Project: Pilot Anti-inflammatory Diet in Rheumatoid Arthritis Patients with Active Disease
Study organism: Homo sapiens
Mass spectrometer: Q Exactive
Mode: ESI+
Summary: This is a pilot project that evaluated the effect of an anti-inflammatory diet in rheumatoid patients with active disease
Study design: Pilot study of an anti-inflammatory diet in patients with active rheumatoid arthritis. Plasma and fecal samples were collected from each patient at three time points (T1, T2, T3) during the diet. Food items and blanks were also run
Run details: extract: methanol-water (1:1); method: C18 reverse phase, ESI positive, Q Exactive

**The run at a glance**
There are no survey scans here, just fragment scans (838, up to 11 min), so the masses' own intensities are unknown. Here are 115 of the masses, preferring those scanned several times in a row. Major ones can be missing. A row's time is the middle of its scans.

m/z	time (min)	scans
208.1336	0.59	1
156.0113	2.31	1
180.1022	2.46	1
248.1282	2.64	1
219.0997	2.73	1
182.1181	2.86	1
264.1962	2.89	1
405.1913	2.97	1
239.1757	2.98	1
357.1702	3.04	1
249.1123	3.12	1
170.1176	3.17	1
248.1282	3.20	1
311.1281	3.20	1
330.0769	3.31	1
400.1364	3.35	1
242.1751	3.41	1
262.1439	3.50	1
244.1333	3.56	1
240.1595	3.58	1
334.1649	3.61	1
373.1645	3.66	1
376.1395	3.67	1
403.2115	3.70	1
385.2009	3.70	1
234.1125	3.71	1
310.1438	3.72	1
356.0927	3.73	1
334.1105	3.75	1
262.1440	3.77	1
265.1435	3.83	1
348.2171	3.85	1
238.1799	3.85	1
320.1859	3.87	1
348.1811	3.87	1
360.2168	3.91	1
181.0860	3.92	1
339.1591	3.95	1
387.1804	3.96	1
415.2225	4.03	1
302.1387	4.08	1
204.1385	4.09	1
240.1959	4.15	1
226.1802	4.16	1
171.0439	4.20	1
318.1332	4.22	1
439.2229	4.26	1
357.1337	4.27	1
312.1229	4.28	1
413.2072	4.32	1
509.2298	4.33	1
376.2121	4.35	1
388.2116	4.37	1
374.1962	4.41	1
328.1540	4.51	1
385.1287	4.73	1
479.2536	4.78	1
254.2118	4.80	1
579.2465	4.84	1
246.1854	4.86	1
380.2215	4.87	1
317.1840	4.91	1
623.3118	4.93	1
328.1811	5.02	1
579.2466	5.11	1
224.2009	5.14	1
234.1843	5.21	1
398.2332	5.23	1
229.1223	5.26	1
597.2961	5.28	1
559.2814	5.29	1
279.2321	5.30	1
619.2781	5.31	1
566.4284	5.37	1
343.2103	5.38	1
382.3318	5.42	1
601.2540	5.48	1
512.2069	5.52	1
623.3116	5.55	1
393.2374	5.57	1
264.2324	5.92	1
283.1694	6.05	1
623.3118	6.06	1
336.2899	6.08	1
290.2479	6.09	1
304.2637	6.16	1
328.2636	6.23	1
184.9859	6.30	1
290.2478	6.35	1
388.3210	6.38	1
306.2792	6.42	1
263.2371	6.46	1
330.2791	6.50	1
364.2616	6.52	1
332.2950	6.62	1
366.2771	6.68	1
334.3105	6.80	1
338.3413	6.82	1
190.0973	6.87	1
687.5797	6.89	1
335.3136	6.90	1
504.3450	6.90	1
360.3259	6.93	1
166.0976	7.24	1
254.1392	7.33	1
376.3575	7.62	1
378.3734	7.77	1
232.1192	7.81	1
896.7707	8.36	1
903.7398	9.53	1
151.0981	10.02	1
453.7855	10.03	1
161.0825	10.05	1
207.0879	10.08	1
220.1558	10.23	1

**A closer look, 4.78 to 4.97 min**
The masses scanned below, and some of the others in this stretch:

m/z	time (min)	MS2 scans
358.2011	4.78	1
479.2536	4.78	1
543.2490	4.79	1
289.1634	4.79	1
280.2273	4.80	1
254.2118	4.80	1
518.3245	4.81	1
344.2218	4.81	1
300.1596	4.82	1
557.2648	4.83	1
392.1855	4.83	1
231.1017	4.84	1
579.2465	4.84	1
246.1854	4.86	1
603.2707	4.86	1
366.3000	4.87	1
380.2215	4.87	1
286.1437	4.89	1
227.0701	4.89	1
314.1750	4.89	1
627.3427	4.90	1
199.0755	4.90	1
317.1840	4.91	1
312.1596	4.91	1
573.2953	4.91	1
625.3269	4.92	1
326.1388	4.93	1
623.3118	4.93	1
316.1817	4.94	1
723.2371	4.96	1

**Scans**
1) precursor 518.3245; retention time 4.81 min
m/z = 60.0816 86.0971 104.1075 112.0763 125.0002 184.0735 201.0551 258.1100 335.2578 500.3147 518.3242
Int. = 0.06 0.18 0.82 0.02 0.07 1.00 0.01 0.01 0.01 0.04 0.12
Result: Lipid: LPC 18:3 (C26H48NO7P, [M+H]+). Double-bond position and branching are not determined.
Assigned peaks:
  518.3242 = C26H49NO7P+ precursor
  500.3147 = C26H47NO6P+ (H2O lost)
  184.0735 = C5H15NO4P+
  125.0002 = C2H6O4P+
  104.1075 = C5H14NO+
  86.0971 = C5H12N+
  60.0816 = C3H10N+

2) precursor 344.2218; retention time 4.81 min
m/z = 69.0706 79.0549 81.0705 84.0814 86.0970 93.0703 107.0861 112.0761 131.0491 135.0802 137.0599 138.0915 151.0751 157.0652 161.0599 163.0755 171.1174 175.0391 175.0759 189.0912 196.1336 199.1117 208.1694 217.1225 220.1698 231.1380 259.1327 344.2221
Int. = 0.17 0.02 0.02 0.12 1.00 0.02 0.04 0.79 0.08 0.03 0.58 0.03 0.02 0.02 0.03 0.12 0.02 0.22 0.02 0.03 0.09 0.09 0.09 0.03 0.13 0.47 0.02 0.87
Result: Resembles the [M+H]+ spectrum of Pipernonaline (O=C(C=CCCCCC=Cc1ccc2c(c1)OCO2)N1CCCCC1, m/z 342.2064); the precursor differs by +H2. Ion C21H30NO3+, neutral C21H29NO3. Reads as two more hydrogens (a reduced form). Treat the relationship as a lead only.
Assigned peaks:
  344.2221 = C21H30NO3+ precursor
  259.1327 = C16H19O3+ (C5H11N lost)
  231.1380 = C15H19O2+
  220.1698 = C14H22NO+
  217.1225 = C14H17O2+
  199.1117 = C14H15O+
  189.0912 = C12H13O2+
  175.0759 = C11H11O2+
  171.1174 = C13H15+
  163.0755 = C10H11O2+
  161.0599 = C10H9O2+
  157.0652 = C11H9O+
  151.0751 = C9H11O2+
  138.0915 = C8H12NO+
  137.0599 = C8H9O2+
  135.0802 = C9H11O+
  131.0491 = C9H7O+
  112.0761 = C6H10NO+
  107.0861 = C8H11+
  93.0703 = C7H9+
  86.0970 = C5H12N+
  84.0814 = C5H10N+
  81.0705 = C6H9+
  79.0549 = C6H7+
  69.0706 = C5H9+

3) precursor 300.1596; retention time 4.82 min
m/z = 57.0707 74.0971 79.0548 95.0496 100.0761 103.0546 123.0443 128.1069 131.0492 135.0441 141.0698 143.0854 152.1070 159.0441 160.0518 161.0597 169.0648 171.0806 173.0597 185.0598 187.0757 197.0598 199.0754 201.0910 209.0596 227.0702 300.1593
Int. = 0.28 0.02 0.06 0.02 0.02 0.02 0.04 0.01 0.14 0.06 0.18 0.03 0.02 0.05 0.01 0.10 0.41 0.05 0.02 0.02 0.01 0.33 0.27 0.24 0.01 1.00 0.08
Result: Ion formula C18H22NO3+; adduct and structure open. (p = 1.00). Likely class: Benzodioxoles.
Assigned peaks:
  300.1593 = C18H22NO3+ precursor
  227.0702 = C14H11O3+ (C4H11N lost)
  201.0910 = C13H13O2+ (C5H9NO lost)
  199.0754 = C13H11O2+
  197.0598 = C13H9O2+
  171.0806 = C12H11O+
  169.0648 = C12H9O+
  161.0597 = C10H9O2+
  159.0441 = C10H7O2+
  141.0698 = C11H9+
  135.0441 = C8H7O2+
  131.0492 = C9H7O+
  123.0443 = C7H7O2+
  79.0548 = C6H7+
  57.0707 = C4H9+

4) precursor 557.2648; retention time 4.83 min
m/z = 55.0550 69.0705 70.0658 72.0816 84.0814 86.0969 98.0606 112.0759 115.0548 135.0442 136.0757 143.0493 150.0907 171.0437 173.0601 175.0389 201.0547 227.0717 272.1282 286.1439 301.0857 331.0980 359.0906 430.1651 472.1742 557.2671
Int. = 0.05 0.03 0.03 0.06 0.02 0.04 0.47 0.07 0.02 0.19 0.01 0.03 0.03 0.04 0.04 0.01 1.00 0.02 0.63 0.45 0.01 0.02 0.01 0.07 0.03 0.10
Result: Likely formula C33H36N2O6 ([M+H]+, ion C33H37N2O6+). (p = 0.91).
Assigned peaks:
  557.2671 = C33H37N2O6+ precursor
  430.1651 = C26H24NO5+
  286.1439 = C17H20NO3+
  272.1282 = C16H18NO3+
  201.0547 = C12H9O3+
  173.0601 = C11H9O2+
  171.0437 = C11H7O2+
  135.0442 = C8H7O2+
  112.0759 = C6H10NO+
  98.0606 = C5H8NO+
  86.0969 = C5H12N+
  72.0816 = C4H10N+
  55.0550 = C4H7+
Possible structures for C33H36N2O6 [M+H]+ (probability):
  O=C(C=CC1C(c2ccc3c(c2)OCO3)C(C=CC(=O)N2CCCC2)C1c1ccc2c(c1)OCO2)N1CCCCC1 (in silico) 0.14
  Dipiperamide C, O=C(C1C(C=Cc2ccc3c(c2)OCO3)C(C=Cc2ccc3c(c2)OCO3)C1C(=O)N1CCCC1)N1CCCCC1 0.06
  O=C(C1C=CC(c2ccc3c(c2)OCO3)C(C(=O)N2CCCC2)C1C=Cc1ccc2c(c1)OCO2)N1CCCCC1 (in silico) 0.03
  other 0.77

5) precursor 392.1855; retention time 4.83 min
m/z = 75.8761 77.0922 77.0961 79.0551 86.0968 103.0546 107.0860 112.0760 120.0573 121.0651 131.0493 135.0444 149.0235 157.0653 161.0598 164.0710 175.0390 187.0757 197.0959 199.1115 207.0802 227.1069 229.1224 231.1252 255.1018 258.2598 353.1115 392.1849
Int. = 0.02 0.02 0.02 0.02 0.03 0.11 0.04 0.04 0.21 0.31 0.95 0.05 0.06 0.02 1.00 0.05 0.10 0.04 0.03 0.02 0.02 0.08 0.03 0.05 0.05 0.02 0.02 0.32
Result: Tentative composition C24H26NO4+. (p = 0.80).
Assigned peaks:
  392.1849 = C24H26NO4+ precursor
  255.1018 = C16H15O3+
  227.1069 = C15H15O2+
  187.0757 = C12H11O2+
  175.0390 = C10H7O3+
  164.0710 = C9H10NO2+
  161.0598 = C10H9O2+
  149.0235 = C8H5O3+
  135.0444 = C8H7O2+
  131.0493 = C9H7O+
  121.0651 = C8H9O+
  120.0573 = C8H8O+•
  103.0546 = C8H7+

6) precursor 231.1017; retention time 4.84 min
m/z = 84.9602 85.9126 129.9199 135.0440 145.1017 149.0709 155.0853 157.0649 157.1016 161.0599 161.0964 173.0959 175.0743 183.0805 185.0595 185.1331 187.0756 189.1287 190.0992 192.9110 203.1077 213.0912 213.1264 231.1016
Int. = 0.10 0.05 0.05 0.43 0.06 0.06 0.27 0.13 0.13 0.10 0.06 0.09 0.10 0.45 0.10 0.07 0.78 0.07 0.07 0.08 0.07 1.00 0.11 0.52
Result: Ion formula C14H15O3+; adduct and structure open. (p = 0.99).
Assigned peaks:
  231.1016 = C14H15O3+ precursor
  213.0912 = C14H13O2+ (H2O lost)
  203.1077 = C13H15O2+ (CO lost)
  187.0756 = C12H11O2+ (C2H4O lost)
  185.0595 = C12H9O2+ (C2H6O lost)
  183.0805 = C13H11O+ (CH4O2 lost)
  173.0959 = C12H13O+ (C2H2O2 lost)
  161.0964 = C11H13O+ (C3H2O2 lost)
  161.0599 = C10H9O2+ (C4H6O lost)
  157.1016 = C12H13+ (C2H2O3 lost)
  157.0649 = C11H9O+ (C3H6O2 lost)
  155.0853 = C12H11+ (C2H4O3 lost)
  145.1017 = C11H13+ (C3H2O3 lost)
  135.0440 = C8H7O2+ (C6H8O lost)

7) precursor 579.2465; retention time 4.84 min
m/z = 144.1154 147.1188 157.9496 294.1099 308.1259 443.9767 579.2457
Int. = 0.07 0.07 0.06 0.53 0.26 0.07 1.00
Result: Elutes with scan 4, and the two masses fit one molecule, C33H36N2O6, as [M+H]+ there and [M+Na]+ here. That would make the ion C33H36N2NaO6+.
Assigned peaks:
  579.2457 = C33H36N2NaO6+ precursor
  308.1259 = C17H19NNaO3+
  294.1099 = C16H17NNaO3+

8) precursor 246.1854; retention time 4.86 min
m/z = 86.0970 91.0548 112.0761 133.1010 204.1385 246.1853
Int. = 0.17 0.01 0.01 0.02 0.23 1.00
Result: Ion formula C16H24NO+; adduct and structure open. (p = 0.98).
Assigned peaks:
  246.1853 = C16H24NO+ precursor
  204.1385 = C13H18NO+ (C3H6 lost)
  133.1010 = C10H13+
  91.0548 = C7H7+
  86.0970 = C5H12N+

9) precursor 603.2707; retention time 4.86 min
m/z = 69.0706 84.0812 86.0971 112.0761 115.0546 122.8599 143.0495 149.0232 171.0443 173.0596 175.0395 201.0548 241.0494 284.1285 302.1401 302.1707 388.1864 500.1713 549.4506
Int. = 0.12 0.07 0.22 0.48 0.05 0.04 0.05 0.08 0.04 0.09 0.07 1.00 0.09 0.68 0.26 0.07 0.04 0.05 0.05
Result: Small ions: 149.0232 C8H5O3+, 115.0546 C9H7+, 112.0761 C6H10NO+, 86.0971 C5H12N+, 84.0812 C5H10N+, 69.0706 C5H9+. Possible markers: 86.0971 (leucine or isoleucine immonium). Tentative formulas, best first: C34H39N2O8+ 0.22. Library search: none.

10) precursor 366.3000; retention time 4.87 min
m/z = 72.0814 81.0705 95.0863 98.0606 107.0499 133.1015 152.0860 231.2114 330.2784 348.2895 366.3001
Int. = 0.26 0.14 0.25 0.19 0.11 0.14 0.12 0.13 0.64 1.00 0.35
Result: Ion formula C22H40NO3+; adduct and structure open. (p = 0.99).
Assigned peaks:
  366.3001 = C22H40NO3+ precursor
  348.2895 = C22H38NO2+ (H2O lost)
  231.2114 = C17H27+
  133.1015 = C10H13+
  107.0499 = C7H7O+
  98.0606 = C5H8NO+
  95.0863 = C7H11+
  81.0705 = C6H9+
  72.0814 = C4H10N+

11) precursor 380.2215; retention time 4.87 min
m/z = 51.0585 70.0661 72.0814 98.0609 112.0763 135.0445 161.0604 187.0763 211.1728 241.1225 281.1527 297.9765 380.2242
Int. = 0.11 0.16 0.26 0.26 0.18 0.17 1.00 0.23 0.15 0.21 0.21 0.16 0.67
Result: Tentative composition C24H30NO3+. (p = 0.65).
Assigned peaks:
  380.2242 = C24H30NO3+ precursor
  241.1225 = C16H17O2+
  187.0763 = C12H11O2+
  161.0604 = C10H9O2+
  135.0445 = C8H7O2+
  112.0763 = C6H10NO+
  98.0609 = C5H8NO+
  72.0814 = C4H10N+
  70.0661 = C4H8N+

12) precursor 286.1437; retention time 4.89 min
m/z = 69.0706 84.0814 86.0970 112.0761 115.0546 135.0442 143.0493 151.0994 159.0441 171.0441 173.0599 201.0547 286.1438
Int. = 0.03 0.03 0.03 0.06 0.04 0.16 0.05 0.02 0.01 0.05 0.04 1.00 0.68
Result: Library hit: Piperine; C17H19NO3; [M+H]+; O1COc2cc(C=CC=CC(=O)N3CCCCC3)ccc21.
Assigned peaks:
  286.1438 = C17H20NO3+ precursor
  201.0547 = C12H9O3+ (C5H11N lost)
  173.0599 = C11H9O2+
  171.0441 = C11H7O2+
  159.0441 = C10H7O2+
  143.0493 = C10H7O+
  135.0442 = C8H7O2+
  115.0546 = C9H7+
  112.0761 = C6H10NO+
  86.0970 = C5H12N+
  84.0814 = C5H10N+ tetrahydropyridinium (piperidine type)

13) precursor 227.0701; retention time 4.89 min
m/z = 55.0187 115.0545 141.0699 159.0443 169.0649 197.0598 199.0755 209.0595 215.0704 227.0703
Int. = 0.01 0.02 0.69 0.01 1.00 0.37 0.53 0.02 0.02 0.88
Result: Ion formula C14H11O3+; adduct and structure open. (p = 0.99).
Assigned peaks:
  227.0703 = C14H11O3+ precursor
  199.0755 = C13H11O2+ (CO lost)
  197.0598 = C13H9O2+ (CH2O lost)
  169.0649 = C12H9O+ (C2H2O2 lost)
  141.0699 = C11H9+ (C3H2O3 lost)

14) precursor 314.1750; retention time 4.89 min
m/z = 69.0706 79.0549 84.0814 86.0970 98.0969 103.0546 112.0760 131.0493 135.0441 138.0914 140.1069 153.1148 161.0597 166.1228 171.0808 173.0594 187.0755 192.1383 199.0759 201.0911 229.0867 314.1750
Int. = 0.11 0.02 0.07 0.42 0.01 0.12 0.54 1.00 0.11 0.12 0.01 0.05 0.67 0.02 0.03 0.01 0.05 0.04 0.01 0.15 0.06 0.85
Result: Ion formula C19H24NO3+; adduct and structure open. (p = 1.00).
Assigned peaks:
  314.1750 = C19H24NO3+ precursor
  229.0867 = C14H13O3+ (C5H11N lost)
  201.0911 = C13H13O2+
  187.0755 = C12H11O2+
  161.0597 = C10H9O2+
  138.0914 = C8H12NO+
  135.0441 = C8H7O2+
  131.0493 = C9H7O+
  112.0760 = C6H10NO+
  103.0546 = C8H7+
  86.0970 = C5H12N+
  84.0814 = C5H10N+
  69.0706 = C5H9+

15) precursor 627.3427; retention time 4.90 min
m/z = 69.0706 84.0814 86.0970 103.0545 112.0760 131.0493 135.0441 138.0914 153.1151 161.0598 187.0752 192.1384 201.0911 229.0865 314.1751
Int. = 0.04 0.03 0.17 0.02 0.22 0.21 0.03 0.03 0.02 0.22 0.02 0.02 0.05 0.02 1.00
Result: Ion formula C38H47N2O6+; adduct and structure open. (p = 0.96).
Assigned peaks:
  314.1751 = C19H24NO3+
  201.0911 = C13H13O2+
  161.0598 = C10H9O2+
  131.0493 = C9H7O+
  112.0760 = C6H10NO+
  86.0970 = C5H12N+

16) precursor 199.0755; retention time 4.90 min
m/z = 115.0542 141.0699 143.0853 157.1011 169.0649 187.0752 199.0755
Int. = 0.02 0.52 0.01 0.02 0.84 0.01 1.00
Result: Ion formula C13H11O2+; adduct and structure open. (p = 0.99). Likely class: Benzodioxoles.
Assigned peaks:
  199.0755 = C13H11O2+ precursor
  169.0649 = C12H9O+ (CH2O lost)
  141.0699 = C11H9+ (C2H2O2 lost)

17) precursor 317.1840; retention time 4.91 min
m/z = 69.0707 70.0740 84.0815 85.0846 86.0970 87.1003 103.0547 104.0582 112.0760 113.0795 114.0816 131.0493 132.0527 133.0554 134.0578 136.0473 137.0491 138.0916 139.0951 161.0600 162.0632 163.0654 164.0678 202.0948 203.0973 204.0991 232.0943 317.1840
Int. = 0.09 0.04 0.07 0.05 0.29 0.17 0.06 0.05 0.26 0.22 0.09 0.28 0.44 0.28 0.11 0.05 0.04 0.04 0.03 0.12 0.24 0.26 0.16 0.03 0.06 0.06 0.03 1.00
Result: Small ions: 138.0916 C8H12NO+, 112.0760 C6H10NO+, 103.0547 C8H7+, 86.0970 C5H12N+, 84.0815 C5H10N+. Possible markers: 86.0970 (leucine or isoleucine immonium), 84.0815 (lysine or pipecolate immonium). No confident formula. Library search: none.

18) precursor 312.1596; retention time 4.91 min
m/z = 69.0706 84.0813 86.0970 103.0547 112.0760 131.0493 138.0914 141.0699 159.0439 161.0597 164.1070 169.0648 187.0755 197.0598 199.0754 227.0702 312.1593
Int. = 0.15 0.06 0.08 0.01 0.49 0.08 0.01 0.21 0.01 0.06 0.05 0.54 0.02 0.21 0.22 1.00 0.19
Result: Ion formula C19H22NO3+; adduct and structure open. (p = 1.00).
Assigned peaks:
  312.1593 = C19H22NO3+ precursor
  227.0702 = C14H11O3+ (C5H11N lost)
  199.0754 = C13H11O2+
  197.0598 = C13H9O2+
  169.0648 = C12H9O+
  164.1070 = C10H14NO+
  161.0597 = C10H9O2+
  141.0699 = C11H9+
  131.0493 = C9H7O+
  112.0760 = C6H10NO+
  86.0970 = C5H12N+
  84.0813 = C5H10N+
  69.0706 = C5H9+

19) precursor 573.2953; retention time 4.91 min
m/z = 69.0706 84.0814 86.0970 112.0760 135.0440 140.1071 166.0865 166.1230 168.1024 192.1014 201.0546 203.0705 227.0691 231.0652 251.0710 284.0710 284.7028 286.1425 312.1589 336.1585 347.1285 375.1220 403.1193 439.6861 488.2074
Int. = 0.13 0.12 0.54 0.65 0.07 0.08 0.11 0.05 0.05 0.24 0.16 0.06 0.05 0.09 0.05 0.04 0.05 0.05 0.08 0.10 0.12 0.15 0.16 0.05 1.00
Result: Tentative composition C34H41N2O6+. (p = 0.55).
Assigned peaks:
  488.2074 = C29H30NO6+ (C5H11N lost)
  403.1193 = C24H19O6+
  347.1285 = C22H19O4+
  336.1585 = C18H24O6+•
  312.1589 = C19H22NO3+
  284.0710 = C19H10NO2+
  251.0710 = C16H11O3+
  231.0652 = C13H11O4+
  203.0705 = C12H11O3+
  201.0546 = C12H9O3+
  192.1014 = C11H14NO2+
  168.1024 = C9H14NO2+
  166.1230 = C10H16NO+
  166.0865 = C9H12NO2+
  140.1071 = C8H14NO+
  135.0440 = C8H7O2+
  112.0760 = C6H10NO+
  86.0970 = C5H12N+
  84.0814 = C5H10N+
  69.0706 = C5H9+
Possible structures for C34H40N2O6 [M+H]+ (probability):
  O=C(C1C=CC(c2ccc3c(c2)OCO3)C(C(=O)N2CCCCC2)C1CCc1ccc2c(c1)OCO2)N1CCCCC1 0.21
  other 0.79

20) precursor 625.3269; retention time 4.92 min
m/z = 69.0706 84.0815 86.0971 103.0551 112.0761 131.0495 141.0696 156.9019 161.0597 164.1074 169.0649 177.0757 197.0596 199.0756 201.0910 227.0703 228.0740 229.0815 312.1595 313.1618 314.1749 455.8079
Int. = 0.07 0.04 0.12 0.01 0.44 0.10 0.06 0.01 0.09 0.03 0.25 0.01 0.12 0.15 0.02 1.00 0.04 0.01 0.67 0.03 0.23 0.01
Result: Small ions: 141.0696 C11H9+, 112.0761 C6H10NO+, 86.0971 C5H12N+, 69.0706 C5H9+. Tentative formulas, best first: C38H45N2O6+ 0.19. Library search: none.

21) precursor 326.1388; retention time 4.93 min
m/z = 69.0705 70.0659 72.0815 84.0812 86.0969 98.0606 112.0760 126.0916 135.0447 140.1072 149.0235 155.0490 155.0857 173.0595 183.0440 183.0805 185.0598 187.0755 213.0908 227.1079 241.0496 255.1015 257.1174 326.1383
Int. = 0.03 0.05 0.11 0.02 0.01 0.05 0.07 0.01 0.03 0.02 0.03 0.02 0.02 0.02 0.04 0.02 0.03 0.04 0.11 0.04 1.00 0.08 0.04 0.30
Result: Likely formula C19H19NO4 ([M+H]+, ion C19H20NO4+). (p = 0.94).
Assigned peaks:
  326.1383 = C19H20NO4+ precursor
  257.1174 = C16H17O3+ (C3H3NO lost)
  255.1015 = C16H15O3+ (C3H5NO lost)
  241.0496 = C14H9O4+ (C5H11N lost)
  213.0908 = C14H13O2+
  112.0760 = C6H10NO+
  98.0606 = C5H8NO+
  72.0815 = C4H10N+
  70.0659 = C4H8N+
Possible structures for C19H19NO4 [M+H]+ (probability):
  O=C(C=Cc1ccc(-c2ccc3c(c2)OCO3)o1)N1CCCCC1 (in silico) 0.19
  O=C(c1cc(O)cc(-c2ccc3c(c2)OCO3)c1)N1CCCCC1 0.03
  other 0.78

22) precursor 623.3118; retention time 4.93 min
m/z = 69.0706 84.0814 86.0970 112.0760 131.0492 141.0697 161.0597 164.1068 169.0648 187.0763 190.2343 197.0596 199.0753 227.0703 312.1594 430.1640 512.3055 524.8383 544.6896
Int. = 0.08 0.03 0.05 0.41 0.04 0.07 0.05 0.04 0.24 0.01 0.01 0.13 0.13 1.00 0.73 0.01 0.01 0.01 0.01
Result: Ion formula C38H43N2O6+; adduct and structure open. (p = 0.99).
Assigned peaks:
  312.1594 = C19H22NO3+
  227.0703 = C14H11O3+
  199.0753 = C13H11O2+
  197.0596 = C13H9O2+
  169.0648 = C12H9O+
  161.0597 = C10H9O2+
  141.0697 = C11H9+
  131.0492 = C9H7O+
  112.0760 = C6H10NO+
  86.0970 = C5H12N+
  69.0706 = C5H9+

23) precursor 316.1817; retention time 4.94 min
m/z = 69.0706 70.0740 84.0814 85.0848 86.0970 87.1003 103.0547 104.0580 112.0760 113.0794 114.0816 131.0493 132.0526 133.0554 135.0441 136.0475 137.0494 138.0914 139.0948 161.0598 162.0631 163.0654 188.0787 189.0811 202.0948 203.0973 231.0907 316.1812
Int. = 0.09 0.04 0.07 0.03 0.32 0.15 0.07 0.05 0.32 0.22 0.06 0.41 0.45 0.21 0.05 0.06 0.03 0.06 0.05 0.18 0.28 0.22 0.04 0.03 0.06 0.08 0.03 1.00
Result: Small ions: 112.0760 C6H10NO+, 103.0547 C8H7+, 86.0970 C5H12N+, 84.0814 C5H10N+, 69.0706 C5H9+. Possible markers: 86.0970 (leucine or isoleucine immonium), 84.0814 (lysine or pipecolate immonium). No confident formula. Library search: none.

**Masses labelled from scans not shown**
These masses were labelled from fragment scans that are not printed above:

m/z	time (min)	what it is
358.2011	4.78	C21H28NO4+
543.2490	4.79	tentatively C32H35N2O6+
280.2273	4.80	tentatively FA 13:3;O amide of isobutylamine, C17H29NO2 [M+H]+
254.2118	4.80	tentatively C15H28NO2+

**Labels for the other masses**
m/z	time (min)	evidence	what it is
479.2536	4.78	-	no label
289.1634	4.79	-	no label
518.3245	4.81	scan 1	LPC 18:3, C26H48NO7P [M+H]+
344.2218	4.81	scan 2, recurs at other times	probably C21H29NO3 [M+H]+ (perhaps background, or a peak's tail)
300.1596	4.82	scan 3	C18H22NO3+
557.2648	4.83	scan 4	probably C33H36N2O6 [M+H]+
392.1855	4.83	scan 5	tentatively C24H26NO4+
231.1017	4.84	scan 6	C14H15O3+
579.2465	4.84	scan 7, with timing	probably [M+Na]+ of the molecule that gives 557.2648 (C33H36N2O6)
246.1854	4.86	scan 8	C16H24NO+
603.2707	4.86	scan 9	no label
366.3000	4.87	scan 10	C22H40NO3+
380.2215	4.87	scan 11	tentatively C24H30NO3+
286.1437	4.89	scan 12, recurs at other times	putatively Piperine, C17H19NO3 [M+H]+ (perhaps background, or a peak's tail)
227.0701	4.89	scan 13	C14H11O3+
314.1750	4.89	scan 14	C19H24NO3+
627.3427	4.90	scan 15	C38H47N2O6+
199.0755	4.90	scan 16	C13H11O2+
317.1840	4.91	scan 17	no label
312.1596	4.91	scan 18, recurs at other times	C19H22NO3+ (perhaps background, or a peak's tail)
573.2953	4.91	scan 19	tentatively C34H41N2O6+
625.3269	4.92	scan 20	no label
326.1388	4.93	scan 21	probably C19H19NO4 [M+H]+
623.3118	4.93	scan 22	C38H43N2O6+
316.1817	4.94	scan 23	no label
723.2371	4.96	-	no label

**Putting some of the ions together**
- At 4.83 min, 2 masses probably come from one molecule, C33H36N2O6: 557.2648 [M+H]+ and 579.2465 [M+Na]+.